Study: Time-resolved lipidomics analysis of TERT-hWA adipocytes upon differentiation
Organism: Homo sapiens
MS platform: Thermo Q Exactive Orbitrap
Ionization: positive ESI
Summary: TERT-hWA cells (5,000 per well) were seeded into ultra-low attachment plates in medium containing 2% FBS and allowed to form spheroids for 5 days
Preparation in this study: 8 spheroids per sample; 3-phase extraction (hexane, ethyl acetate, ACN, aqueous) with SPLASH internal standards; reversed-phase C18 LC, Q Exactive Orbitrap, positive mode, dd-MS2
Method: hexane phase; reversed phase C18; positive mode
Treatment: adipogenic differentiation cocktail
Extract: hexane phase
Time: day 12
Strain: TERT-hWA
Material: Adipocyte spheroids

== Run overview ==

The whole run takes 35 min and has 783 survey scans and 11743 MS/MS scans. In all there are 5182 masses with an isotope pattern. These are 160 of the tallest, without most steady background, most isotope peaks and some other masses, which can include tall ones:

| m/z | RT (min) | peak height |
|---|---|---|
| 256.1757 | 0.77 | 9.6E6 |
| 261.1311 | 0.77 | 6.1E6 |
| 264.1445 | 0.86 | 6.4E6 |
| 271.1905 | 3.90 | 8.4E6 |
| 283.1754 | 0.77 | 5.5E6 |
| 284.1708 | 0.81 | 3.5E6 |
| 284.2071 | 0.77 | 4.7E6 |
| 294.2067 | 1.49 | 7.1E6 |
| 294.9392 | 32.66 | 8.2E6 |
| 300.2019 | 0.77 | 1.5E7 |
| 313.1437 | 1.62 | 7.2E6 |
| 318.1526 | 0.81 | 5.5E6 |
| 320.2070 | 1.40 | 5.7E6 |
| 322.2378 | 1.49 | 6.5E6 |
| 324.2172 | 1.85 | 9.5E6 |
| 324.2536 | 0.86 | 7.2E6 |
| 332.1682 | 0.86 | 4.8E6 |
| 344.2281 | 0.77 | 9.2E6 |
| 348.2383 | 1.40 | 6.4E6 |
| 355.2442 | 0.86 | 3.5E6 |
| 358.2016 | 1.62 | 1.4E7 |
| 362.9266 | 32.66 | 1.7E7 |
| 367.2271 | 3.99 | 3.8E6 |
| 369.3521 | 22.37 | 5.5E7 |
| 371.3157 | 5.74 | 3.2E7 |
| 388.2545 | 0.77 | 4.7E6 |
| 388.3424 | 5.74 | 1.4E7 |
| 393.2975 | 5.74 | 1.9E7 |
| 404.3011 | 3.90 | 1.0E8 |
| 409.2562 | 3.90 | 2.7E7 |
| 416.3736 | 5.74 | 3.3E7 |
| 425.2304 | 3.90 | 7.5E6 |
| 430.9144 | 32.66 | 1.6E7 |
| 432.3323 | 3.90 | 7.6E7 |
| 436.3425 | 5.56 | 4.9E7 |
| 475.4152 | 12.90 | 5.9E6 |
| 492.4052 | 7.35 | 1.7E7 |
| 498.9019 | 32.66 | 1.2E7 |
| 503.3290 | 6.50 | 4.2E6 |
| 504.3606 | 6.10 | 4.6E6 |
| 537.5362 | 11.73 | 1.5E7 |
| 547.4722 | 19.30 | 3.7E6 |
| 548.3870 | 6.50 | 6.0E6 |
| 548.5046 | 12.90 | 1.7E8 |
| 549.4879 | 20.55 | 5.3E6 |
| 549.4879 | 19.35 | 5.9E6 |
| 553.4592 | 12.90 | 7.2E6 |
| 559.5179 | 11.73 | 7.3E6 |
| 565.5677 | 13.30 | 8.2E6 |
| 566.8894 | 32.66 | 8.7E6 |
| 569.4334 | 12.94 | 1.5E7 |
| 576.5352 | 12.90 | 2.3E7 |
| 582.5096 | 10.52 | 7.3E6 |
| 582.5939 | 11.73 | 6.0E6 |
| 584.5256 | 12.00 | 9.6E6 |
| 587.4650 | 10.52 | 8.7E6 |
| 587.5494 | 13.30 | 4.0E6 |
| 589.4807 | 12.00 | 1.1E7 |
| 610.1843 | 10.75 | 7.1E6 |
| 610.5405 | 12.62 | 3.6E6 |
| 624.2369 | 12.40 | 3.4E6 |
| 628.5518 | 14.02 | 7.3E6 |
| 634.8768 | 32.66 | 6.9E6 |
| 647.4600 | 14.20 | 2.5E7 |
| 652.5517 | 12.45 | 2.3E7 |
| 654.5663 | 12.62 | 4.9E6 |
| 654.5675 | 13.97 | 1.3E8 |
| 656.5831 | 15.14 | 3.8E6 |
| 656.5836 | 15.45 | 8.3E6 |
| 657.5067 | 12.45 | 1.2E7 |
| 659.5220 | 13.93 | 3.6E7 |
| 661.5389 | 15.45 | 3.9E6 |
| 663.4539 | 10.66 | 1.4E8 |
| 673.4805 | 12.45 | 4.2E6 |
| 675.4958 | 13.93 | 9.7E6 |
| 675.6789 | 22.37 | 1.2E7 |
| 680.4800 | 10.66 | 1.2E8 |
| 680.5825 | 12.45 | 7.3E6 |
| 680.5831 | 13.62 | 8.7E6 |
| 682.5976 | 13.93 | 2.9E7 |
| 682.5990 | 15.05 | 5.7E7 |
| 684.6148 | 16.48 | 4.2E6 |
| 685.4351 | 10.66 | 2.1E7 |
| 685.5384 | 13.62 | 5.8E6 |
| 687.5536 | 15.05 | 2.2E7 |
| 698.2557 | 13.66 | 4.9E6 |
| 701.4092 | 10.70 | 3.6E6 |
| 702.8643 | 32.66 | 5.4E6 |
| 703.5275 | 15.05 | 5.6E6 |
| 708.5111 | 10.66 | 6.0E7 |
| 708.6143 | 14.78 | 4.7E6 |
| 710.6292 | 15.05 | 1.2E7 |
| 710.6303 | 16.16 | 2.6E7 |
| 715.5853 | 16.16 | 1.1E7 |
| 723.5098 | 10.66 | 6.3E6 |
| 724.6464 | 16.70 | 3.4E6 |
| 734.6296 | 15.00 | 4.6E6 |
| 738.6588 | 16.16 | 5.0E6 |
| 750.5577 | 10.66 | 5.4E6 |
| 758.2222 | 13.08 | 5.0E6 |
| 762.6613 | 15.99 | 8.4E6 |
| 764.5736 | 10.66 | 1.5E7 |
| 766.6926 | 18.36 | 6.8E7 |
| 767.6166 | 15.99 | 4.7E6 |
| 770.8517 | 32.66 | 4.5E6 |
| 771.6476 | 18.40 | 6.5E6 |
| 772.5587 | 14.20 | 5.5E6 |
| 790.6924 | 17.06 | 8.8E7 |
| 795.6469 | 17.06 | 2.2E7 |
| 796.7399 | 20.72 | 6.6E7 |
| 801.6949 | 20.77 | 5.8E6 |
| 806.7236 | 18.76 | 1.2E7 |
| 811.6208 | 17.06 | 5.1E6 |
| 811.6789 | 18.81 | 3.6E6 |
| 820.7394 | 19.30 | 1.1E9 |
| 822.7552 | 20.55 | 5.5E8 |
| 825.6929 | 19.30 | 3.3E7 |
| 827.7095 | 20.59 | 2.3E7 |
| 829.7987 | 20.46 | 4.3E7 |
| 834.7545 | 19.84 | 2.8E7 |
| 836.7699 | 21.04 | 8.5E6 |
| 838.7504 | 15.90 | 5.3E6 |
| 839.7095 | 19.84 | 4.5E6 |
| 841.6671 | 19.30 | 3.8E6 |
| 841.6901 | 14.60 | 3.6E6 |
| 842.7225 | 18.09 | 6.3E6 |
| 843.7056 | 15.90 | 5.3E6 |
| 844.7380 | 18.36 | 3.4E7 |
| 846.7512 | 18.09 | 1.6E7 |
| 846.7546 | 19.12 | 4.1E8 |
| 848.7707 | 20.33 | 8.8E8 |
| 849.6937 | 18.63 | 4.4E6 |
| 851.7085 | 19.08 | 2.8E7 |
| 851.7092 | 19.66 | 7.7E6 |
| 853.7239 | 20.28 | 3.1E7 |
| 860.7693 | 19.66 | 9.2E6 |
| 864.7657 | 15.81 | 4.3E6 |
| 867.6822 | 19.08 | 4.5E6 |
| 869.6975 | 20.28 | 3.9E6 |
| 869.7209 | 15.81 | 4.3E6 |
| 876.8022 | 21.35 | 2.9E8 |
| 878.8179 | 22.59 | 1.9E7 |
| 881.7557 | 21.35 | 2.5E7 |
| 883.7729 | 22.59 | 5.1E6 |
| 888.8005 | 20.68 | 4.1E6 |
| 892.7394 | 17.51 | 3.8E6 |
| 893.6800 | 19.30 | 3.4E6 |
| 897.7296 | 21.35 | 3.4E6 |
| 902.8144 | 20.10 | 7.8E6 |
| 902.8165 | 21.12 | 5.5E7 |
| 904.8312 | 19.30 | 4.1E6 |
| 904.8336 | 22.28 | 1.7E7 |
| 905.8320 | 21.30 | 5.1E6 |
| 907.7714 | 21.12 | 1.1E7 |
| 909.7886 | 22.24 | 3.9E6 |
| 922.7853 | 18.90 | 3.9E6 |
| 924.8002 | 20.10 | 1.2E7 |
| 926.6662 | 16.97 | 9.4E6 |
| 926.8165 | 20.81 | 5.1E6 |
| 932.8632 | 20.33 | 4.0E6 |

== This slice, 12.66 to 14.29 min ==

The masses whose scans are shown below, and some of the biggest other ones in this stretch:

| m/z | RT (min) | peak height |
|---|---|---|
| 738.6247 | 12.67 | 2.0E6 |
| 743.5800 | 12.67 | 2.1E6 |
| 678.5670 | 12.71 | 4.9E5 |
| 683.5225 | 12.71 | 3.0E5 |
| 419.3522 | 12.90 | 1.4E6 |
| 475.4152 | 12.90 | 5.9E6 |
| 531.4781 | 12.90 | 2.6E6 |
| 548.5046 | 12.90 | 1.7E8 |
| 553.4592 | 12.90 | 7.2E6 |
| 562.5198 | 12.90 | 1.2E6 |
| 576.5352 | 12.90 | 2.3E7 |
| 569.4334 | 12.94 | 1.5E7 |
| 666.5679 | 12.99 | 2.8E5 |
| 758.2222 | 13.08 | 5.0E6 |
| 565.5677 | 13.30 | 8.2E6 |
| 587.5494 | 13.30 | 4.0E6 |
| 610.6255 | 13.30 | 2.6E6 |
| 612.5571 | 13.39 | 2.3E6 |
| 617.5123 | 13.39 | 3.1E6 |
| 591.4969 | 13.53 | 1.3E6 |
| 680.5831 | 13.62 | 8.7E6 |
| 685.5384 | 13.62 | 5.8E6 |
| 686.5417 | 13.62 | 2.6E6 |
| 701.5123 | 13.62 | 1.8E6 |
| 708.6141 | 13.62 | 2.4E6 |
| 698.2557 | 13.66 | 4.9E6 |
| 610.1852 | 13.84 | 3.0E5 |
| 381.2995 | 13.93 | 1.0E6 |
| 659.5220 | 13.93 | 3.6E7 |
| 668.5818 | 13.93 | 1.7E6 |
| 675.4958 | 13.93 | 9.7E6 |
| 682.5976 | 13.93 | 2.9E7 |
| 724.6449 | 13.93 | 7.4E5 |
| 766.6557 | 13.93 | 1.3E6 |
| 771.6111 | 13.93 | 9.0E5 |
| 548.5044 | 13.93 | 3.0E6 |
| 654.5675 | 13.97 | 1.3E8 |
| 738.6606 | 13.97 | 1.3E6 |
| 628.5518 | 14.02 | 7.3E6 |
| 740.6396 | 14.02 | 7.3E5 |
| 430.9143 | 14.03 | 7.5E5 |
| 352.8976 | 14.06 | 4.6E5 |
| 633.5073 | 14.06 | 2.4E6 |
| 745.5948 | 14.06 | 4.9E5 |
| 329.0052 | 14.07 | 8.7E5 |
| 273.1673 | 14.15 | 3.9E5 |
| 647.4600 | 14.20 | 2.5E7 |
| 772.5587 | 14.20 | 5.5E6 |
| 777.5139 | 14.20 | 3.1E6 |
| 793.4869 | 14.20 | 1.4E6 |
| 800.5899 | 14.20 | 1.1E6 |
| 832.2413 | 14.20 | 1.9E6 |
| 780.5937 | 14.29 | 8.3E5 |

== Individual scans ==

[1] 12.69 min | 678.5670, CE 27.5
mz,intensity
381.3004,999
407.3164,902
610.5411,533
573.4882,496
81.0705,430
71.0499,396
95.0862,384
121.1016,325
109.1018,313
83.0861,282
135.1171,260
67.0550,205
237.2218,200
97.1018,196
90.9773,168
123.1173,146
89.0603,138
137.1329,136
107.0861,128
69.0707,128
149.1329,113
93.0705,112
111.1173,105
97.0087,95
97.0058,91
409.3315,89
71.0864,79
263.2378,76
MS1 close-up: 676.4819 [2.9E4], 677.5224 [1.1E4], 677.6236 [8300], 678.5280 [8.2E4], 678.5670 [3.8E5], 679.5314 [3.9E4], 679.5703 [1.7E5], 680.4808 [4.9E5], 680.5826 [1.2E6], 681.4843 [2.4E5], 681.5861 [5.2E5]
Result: Ion formula C41H76NO6+; adduct and structure open. Likely class: Glycerolipids.
Fragment ions:
610.5411 C37H72NO5+ (C4H4O lost)
573.4882 C37H65O4+
409.3315 C25H45O4+
407.3164 C25H43O4+
381.3004 C23H41O4+
263.2378 C18H31O+
237.2218 C16H29O+
149.1329 C11H17+
137.1329 C10H17+
135.1171 C10H15+
123.1173 C9H15+
121.1016 C9H13+
111.1173 C8H15+
109.1018 C8H13+
107.0861 C8H11+
97.1018 C7H13+
95.0862 C7H11+
93.0705 C7H9+
83.0861 C6H11+
81.0705 C6H9+
71.0864 C5H11+
71.0499 C4H7O+
69.0707 C5H9+
67.0550 C5H7+

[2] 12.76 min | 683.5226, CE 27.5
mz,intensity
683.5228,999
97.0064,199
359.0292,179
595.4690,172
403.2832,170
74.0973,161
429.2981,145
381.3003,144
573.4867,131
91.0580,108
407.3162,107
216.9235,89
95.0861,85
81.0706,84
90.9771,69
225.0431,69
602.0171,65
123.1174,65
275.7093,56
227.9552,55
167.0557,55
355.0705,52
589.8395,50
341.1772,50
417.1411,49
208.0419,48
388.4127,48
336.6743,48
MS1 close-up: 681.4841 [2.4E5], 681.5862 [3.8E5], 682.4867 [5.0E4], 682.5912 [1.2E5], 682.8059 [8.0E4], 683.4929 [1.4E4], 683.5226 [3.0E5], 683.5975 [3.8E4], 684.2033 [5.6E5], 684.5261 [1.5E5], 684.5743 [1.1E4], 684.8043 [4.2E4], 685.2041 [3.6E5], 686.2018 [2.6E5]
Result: Ion formula C41H72NaO6+; adduct and structure open. This ion alone may not settle the call.

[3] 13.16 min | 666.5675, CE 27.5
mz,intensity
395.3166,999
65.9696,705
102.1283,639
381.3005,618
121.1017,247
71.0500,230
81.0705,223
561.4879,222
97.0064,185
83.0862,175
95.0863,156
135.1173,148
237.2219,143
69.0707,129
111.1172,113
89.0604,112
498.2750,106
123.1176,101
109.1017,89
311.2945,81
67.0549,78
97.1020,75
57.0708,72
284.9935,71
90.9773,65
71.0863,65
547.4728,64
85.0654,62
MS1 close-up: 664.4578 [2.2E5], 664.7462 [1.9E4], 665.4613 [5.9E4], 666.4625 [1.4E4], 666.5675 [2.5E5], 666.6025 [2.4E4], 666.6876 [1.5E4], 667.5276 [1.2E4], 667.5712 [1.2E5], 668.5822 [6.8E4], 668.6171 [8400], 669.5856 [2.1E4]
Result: Ion formula C40H76NO6+; adduct and structure open. Likely class: Glycerolipids.
Fragment ions:
561.4879 C36H65O4+
547.4728 C35H63O4+
395.3166 C24H43O4+
381.3005 C23H41O4+
311.2945 C20H39O2+
237.2219 C16H29O+
135.1173 C10H15+
123.1176 C9H15+
121.1017 C9H13+
111.1172 C8H15+
109.1017 C8H13+
97.1020 C7H13+
95.0863 C7H11+
85.0654 C5H9O+
83.0862 C6H11+
81.0705 C6H9+
71.0863 C5H11+
71.0500 C4H7O+
69.0707 C5H9+
67.0549 C5H7+
57.0708 C4H9+

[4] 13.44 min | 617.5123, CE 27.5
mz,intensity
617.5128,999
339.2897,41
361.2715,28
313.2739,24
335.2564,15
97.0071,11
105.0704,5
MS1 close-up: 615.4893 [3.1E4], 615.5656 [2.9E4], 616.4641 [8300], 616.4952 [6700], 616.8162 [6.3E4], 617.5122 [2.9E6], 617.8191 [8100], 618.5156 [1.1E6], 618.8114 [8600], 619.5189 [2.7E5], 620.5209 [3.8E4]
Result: Tentative composition C37H70NaO5+.
Fragment ions:
617.5128 C37H70NaO5+ precursor
361.2715 C21H38NaO3+
335.2564 C19H36NaO3+
313.2739 C19H37O3+
105.0704 C8H9+

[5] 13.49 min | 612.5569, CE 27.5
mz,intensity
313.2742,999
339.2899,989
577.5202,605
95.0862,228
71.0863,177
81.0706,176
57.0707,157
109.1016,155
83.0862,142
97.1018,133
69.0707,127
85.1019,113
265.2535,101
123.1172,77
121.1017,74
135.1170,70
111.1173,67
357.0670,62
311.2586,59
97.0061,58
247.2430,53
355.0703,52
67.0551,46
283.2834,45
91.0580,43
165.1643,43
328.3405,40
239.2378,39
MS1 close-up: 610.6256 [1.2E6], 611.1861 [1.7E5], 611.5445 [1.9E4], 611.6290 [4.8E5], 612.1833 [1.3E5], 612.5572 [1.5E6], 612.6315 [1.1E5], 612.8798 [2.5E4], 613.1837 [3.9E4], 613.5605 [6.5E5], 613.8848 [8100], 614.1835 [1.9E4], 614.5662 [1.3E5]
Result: The fragments point to diacylglycerol: DG 16:0_18:1, C37H70O5, [M+NH4]+.
Fragment ions:
577.5202 C37H69O4+ (H2O + NH3 lost)
339.2899 C21H39O3+
313.2742 C19H37O3+
311.2586 C19H35O3+
265.2535 C18H33O+
247.2430 C18H31+
165.1643 C12H21+
135.1170 C10H15+
123.1172 C9H15+
121.1017 C9H13+
111.1173 C8H15+
109.1016 C8H13+
97.1018 C7H13+
95.0862 C7H11+
85.1019 C6H13+
83.0862 C6H11+
81.0706 C6H9+
71.0863 C5H11+
69.0707 C5H9+
67.0551 C5H7+
57.0707 C4H9+

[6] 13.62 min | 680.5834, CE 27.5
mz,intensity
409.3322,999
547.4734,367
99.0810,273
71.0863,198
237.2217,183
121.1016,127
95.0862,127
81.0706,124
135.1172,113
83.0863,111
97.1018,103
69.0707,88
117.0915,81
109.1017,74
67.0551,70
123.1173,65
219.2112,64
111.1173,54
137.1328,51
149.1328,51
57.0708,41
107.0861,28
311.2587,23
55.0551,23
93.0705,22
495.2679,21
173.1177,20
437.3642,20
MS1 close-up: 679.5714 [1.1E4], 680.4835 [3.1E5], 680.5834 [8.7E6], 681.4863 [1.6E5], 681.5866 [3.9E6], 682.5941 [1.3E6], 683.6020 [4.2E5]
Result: [M+NH4]+ of TG 38:2, C41H74O6 (rule-based lipid annotation).
Fragment ions:
547.4734 C35H63O4+
409.3322 C25H45O4+
237.2217 C16H29O+
219.2112 C16H27+
149.1328 C11H17+
137.1328 C10H17+
135.1172 C10H15+
123.1173 C9H15+
121.1016 C9H13+
117.0915 C6H13O2+
111.1173 C8H15+
109.1017 C8H13+
99.0810 C6H11O+
97.1018 C7H13+
95.0862 C7H11+
83.0863 C6H11+
81.0706 C6H9+
71.0863 C5H11+
69.0707 C5H9+
67.0551 C5H7+
57.0708 C4H9+

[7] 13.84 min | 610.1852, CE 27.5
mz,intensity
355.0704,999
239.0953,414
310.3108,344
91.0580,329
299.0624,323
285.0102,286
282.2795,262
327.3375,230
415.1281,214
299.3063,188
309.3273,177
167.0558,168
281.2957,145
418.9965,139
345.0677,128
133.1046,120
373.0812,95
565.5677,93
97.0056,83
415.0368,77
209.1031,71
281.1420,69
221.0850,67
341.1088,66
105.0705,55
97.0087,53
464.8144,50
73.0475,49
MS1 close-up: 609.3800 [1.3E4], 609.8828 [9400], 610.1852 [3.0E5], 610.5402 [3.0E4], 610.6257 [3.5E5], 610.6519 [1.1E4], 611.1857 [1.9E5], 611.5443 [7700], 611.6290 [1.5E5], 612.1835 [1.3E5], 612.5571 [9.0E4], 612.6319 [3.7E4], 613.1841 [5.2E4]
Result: Likely siloxane background ion. A better scan would help confirm this. The spectrum may be mixed.

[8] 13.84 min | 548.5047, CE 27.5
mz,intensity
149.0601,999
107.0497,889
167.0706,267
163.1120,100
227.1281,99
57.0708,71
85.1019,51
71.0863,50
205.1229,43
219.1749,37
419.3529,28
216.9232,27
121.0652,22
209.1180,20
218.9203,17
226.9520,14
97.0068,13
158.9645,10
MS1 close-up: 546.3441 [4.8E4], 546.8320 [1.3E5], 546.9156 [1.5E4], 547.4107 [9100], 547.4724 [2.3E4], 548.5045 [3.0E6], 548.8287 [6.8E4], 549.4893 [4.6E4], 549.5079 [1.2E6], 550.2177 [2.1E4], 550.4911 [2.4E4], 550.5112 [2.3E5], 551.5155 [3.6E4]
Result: Likely Irganox 1076, CCCCCCCCCCCCCCCCCCOC(=O)CCc1cc(C(C)(C)C)c(O)c(C(C)(C)C)c1 or a close isomer (C35H62O3, [M+NH4]+).
Fragment ions:
205.1229 C13H17O2+
167.0706 C9H11O3+
163.1120 C11H15O+
149.0601 C9H9O2+
107.0497 C7H7O+
85.1019 C6H13+
71.0863 C5H11+
57.0708 C4H9+

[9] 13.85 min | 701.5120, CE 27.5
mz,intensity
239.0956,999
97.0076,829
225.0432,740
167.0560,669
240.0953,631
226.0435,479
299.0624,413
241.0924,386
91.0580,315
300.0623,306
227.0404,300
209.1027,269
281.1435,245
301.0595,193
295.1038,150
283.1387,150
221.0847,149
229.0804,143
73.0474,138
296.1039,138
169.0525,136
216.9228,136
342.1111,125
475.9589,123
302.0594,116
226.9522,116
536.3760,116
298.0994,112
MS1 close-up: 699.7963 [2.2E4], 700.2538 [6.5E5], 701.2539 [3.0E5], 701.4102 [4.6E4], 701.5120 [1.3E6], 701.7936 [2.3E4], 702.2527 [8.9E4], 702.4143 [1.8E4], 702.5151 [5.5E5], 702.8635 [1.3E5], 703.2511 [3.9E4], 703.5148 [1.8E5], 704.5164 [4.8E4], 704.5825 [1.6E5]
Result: This mass peaks at the same time as that of scan 6, and together they fit one molecule, C41H74O6, as [M+NH4]+ there and [M+K]+ here. So this ion is probably C41H74KO6+.

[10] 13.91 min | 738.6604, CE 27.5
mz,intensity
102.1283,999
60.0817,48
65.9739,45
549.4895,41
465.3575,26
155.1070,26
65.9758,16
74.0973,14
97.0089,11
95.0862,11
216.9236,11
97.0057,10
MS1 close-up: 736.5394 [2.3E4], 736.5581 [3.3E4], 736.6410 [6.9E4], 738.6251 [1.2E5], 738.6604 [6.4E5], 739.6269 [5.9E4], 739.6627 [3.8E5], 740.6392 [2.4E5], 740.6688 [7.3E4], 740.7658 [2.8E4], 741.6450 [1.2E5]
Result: Precursor ion composition C45H88NO6+; no structure assigned.
Fragment ions:
549.4895 C35H65O4+

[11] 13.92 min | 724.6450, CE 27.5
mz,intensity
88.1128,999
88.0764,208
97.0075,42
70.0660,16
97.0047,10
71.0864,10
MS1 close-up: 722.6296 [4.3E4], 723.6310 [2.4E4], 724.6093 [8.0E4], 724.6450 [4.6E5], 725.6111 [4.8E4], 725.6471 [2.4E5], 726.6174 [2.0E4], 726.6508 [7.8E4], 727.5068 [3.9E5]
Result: The ion is best explained as C44H86NO6+.

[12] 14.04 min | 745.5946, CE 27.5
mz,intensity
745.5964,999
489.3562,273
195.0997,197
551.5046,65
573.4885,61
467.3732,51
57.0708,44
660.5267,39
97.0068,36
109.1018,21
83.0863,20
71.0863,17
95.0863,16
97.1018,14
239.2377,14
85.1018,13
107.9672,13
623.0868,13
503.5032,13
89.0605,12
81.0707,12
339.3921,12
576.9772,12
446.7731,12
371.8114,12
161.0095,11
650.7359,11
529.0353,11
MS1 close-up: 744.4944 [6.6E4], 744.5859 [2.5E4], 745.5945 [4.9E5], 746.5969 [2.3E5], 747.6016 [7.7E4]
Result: C44H82NaO7+; most likely C44H82O7 as [M+Na]+. No structure assigned. Likely class: Glycerolipids.
Structure candidates for C44H82O7 [M+Na]+, most likely first:
CCCCCCCCCCCCCCCC(=O)OCC(COC(=O)CCCCCCCCCCCCCCC)OC(=O)CC(C)C(C)C(C)C=O: 17%
other: 83%
Fragment ions:
745.5964 C44H82NaO7+ precursor
489.3562 C28H50NaO5+
239.2377 C16H31O+
195.0997 C9H16NaO3+
161.0095 C5H5O6+
109.1018 C8H13+
97.1018 C7H13+
95.0863 C7H11+
85.1018 C6H13+
83.0863 C6H11+
81.0707 C6H9+
71.0863 C5H11+
57.0708 C4H9+

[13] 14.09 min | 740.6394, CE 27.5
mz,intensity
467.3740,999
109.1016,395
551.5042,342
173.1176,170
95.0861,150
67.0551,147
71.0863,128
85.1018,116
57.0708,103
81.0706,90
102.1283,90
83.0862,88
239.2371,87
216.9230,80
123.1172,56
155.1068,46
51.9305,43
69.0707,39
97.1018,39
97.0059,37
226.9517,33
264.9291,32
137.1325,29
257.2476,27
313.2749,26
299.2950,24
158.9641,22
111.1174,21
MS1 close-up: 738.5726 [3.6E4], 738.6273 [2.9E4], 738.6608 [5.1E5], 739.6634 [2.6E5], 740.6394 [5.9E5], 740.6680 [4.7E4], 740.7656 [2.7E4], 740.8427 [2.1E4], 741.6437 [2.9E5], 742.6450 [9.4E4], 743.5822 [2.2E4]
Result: Comes out with scan 12, and together they fit one molecule, C44H82O7, as [M+Na]+ there and [M+NH4]+ here. So this ion is probably C44H86NO7+.
Fragment ions:
551.5042 C35H67O4+
467.3740 C28H51O5+
239.2371 C16H31O+
173.1176 C9H17O3+
155.1068 C9H15O2+
123.1172 C9H15+
109.1016 C8H13+
95.0861 C7H11+
85.1018 C6H13+
83.0862 C6H11+
81.0706 C6H9+
71.0863 C5H11+
67.0551 C5H7+
57.0708 C4H9+

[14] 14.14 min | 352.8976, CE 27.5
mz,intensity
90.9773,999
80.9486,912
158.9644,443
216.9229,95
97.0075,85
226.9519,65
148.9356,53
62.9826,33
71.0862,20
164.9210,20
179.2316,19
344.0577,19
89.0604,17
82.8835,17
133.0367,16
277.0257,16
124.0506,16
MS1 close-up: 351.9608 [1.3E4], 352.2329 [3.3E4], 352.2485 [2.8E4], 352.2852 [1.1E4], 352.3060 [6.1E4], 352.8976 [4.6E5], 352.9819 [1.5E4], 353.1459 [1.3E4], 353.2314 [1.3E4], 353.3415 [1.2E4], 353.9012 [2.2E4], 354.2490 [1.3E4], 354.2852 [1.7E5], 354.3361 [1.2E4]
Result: Likely inorganic or metal-containing ion.

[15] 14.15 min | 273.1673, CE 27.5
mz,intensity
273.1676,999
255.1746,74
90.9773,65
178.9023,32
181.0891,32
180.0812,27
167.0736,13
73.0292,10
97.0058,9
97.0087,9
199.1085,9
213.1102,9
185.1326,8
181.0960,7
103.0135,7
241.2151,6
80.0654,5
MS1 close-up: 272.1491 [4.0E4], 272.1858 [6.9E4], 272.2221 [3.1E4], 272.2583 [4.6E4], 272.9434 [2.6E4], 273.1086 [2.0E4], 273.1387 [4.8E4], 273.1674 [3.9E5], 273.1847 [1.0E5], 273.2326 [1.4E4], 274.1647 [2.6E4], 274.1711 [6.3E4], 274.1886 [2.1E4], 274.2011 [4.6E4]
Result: Ion formula C12H26NaO5+; adduct and structure open. This ion alone may not settle the call.

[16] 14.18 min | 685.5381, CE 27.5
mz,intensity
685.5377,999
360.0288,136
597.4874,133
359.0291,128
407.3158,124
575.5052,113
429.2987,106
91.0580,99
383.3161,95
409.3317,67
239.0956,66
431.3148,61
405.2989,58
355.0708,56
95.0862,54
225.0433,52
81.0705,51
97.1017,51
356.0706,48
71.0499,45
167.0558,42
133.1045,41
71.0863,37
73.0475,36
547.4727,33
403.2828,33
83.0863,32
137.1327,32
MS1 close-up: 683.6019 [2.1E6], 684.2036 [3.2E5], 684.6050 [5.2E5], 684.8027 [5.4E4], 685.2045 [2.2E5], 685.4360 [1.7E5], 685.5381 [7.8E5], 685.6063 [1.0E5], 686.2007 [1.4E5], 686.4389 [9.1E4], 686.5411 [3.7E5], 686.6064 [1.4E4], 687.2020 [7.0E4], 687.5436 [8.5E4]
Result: This mass peaks at the same time as that of scan 6, and together they fit one molecule, C41H74O6, as [M+NH4]+ there and [M+Na]+ here. So this ion is probably C41H74NaO6+.
Fragment ions:
685.5377 C41H74NaO6+ precursor
597.4874 C37H66NaO4+ (C4H8O2 lost)
431.3148 C25H44NaO4+
429.2987 C25H42NaO4+
405.2989 C23H42NaO4+
403.2828 C23H40NaO4+
167.0558 C5H11O6+
137.1327 C10H17+
97.1017 C7H13+
95.0862 C7H11+
83.0863 C6H11+
81.0705 C6H9+
71.0863 C5H11+
71.0499 C4H7O+

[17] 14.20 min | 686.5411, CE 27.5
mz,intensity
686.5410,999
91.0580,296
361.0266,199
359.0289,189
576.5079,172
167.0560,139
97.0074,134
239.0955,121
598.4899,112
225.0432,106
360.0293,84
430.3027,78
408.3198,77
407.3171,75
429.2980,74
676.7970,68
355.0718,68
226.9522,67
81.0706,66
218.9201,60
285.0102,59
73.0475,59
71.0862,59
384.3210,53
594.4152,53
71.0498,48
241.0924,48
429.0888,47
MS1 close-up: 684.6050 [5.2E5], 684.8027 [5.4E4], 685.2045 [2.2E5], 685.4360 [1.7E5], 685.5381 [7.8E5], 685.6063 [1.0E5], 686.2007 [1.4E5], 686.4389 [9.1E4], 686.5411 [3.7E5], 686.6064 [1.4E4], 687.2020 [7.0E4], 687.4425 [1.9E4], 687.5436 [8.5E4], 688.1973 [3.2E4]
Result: Ion formula C41H74NaO6+; adduct and structure open. What was isolated is the M+1 isotope of that ion.

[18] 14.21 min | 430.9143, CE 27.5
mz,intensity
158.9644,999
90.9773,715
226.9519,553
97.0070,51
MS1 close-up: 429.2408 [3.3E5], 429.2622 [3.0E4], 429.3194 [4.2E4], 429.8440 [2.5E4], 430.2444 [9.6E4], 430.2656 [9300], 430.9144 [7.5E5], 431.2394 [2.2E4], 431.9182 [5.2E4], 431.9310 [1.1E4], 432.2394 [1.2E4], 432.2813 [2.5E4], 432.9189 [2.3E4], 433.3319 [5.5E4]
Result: Likely salt cluster ion.

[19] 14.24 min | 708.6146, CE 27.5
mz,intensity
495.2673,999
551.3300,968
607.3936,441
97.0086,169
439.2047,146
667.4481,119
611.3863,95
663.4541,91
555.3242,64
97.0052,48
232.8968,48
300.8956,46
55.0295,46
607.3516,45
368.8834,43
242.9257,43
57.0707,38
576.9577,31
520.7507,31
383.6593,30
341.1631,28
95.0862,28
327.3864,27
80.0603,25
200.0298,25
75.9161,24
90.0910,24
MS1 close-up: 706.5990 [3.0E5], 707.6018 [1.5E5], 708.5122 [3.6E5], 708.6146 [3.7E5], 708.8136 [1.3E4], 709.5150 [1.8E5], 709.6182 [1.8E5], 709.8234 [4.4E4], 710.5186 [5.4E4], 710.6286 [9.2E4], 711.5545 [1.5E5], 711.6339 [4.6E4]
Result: Tentative composition C43H82NO6+. The call may need more than this one scan. Much of the strong signal is not assigned to this ion.

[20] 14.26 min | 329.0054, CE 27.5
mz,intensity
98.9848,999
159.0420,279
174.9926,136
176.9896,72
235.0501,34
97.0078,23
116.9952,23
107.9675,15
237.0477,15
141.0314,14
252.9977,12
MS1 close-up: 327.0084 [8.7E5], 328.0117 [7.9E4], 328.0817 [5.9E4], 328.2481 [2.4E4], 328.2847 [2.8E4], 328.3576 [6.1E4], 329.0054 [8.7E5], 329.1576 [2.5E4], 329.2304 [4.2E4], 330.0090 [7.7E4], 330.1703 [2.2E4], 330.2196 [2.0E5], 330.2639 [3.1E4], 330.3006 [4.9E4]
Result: Tentative composition C9H19Cl3O4P+. What was isolated is the M+2 isotope of that ion.

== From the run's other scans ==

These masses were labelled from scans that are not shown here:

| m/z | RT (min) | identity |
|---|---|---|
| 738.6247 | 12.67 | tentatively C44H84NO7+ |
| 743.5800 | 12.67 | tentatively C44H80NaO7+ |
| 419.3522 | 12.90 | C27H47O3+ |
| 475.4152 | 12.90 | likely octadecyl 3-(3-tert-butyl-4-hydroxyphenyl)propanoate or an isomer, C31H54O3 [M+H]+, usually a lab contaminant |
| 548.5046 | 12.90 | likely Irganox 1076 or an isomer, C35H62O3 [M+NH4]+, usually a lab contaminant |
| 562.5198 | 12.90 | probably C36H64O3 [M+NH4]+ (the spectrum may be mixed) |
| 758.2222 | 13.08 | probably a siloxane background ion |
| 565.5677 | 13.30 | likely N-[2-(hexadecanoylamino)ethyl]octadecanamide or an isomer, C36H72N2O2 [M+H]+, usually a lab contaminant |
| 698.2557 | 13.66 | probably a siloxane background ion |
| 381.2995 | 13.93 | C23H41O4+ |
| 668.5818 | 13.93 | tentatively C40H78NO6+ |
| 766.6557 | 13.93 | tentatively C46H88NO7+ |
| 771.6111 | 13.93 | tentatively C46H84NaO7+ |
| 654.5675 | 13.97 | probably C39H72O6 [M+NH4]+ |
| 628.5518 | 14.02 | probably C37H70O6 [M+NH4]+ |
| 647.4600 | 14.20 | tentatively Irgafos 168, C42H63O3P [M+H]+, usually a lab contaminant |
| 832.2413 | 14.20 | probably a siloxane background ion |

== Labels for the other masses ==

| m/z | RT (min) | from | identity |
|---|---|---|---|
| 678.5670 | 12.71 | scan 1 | C41H76NO6+ |
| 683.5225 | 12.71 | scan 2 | probably C41H72NaO6+ |
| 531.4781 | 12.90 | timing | probably [M+H]+ of the molecule that gives 548.5046 (likely Irganox 1076 or an isomer), usually a lab contaminant |
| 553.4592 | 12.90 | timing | probably [M+Na]+ of the molecule that gives 548.5046 (likely Irganox 1076 or an isomer), usually a lab contaminant |
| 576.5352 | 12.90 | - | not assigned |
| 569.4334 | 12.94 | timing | probably [M+K]+ of the molecule that gives 548.5046 (likely Irganox 1076 or an isomer), usually a lab contaminant |
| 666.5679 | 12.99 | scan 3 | C40H76NO6+ |
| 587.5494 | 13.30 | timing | probably [M+Na]+ of the molecule that gives 565.5677 (likely N-[2-(hexadecanoylamino)ethyl]octadecanamide or an isomer), usually a lab contaminant |
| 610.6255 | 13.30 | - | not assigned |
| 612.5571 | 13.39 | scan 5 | DG 16:0_18:1, C37H70O5 [M+NH4]+ |
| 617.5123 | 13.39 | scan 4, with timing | probably [M+Na]+ of the molecule that gives 612.5571 (DG 16:0_18:1) |
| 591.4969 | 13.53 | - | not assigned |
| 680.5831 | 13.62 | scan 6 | TG 38:2, C41H74O6 [M+NH4]+ |
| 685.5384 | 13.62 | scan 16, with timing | probably [M+Na]+ of the molecule that gives 680.5831 (TG 38:2) |
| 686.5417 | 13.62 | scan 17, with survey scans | probably an isotope peak of 685.5384 |
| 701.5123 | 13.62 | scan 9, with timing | probably [M+K]+ of the molecule that gives 680.5831 (TG 38:2) |
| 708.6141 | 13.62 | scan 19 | tentatively C43H82NO6+ (the spectrum may be mixed) |
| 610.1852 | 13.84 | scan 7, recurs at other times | probably a siloxane background ion (perhaps background, or a peak's tail) |
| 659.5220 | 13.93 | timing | probably [M+Na]+ of the molecule that gives 654.5675 (C39H72O6) |
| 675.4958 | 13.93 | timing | probably [M+K]+ of the molecule that gives 654.5675 (C39H72O6) |
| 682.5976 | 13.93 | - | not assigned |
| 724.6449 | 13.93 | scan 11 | C44H86NO6+ |
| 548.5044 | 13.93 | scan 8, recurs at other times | likely Irganox 1076 or an isomer, C35H62O3 [M+NH4]+, usually a lab contaminant (perhaps background, or a peak's tail) |
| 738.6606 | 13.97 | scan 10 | C45H88NO6+ |
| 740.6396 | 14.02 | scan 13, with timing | probably [M+NH4]+ of the molecule that gives 745.5948 (C44H82O7) |
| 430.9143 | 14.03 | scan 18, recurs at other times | probably a salt cluster ion (perhaps background, or a peak's tail) |
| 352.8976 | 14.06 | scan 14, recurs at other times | probably an inorganic or metal-containing ion (perhaps background, or a peak's tail) |
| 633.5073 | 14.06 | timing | probably [M+Na]+ of the molecule that gives 628.5518 (C37H70O6) |
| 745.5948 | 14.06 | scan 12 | probably C44H82O7 [M+Na]+ |
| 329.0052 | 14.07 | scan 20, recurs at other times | perhaps an isotope peak of C9H19Cl3O4P+ (perhaps background, or a peak's tail) |
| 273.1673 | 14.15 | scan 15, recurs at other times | probably C12H26NaO5+ (perhaps background, or a peak's tail) |
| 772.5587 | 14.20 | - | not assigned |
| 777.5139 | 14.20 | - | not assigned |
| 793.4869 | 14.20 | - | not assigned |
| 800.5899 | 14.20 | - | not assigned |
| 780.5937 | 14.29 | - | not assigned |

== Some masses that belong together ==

- At 12.90 min, 4 masses probably come from one molecule, likely Irganox 1076 or an isomer (C35H62O3), usually a lab contaminant: 548.5046 [M+NH4]+, 531.4781 [M+H]+, 553.4592 [M+Na]+ and 569.4334 [M+K]+.
- At 13.30 min, 2 masses probably come from one molecule, likely N-[2-(hexadecanoylamino)ethyl]octadecanamide or an isomer (C36H72N2O2), usually a lab contaminant: 565.5677 [M+H]+ and 587.5494 [M+Na]+.
- At 13.39 min, 2 masses probably come from one molecule, DG 16:0_18:1 (C37H70O5): 612.5571 [M+NH4]+ and 617.5123 [M+Na]+.
- At 13.62 min, 3 masses probably come from one molecule, TG 38:2 (C41H74O6): 680.5831 [M+NH4]+, 685.5384 [M+Na]+ and 701.5123 [M+K]+.
- At 13.97 min, 3 masses probably come from one molecule, C39H72O6: 654.5675 [M+NH4]+, 659.5220 [M+Na]+ and 675.4958 [M+K]+.
- At 14.02 min, 2 masses probably come from one molecule, C37H70O6: 628.5518 [M+NH4]+ and 633.5073 [M+Na]+.
- At 14.06 min, 2 masses probably come from one molecule, C44H82O7: 745.5948 [M+Na]+ and 740.6396 [M+NH4]+.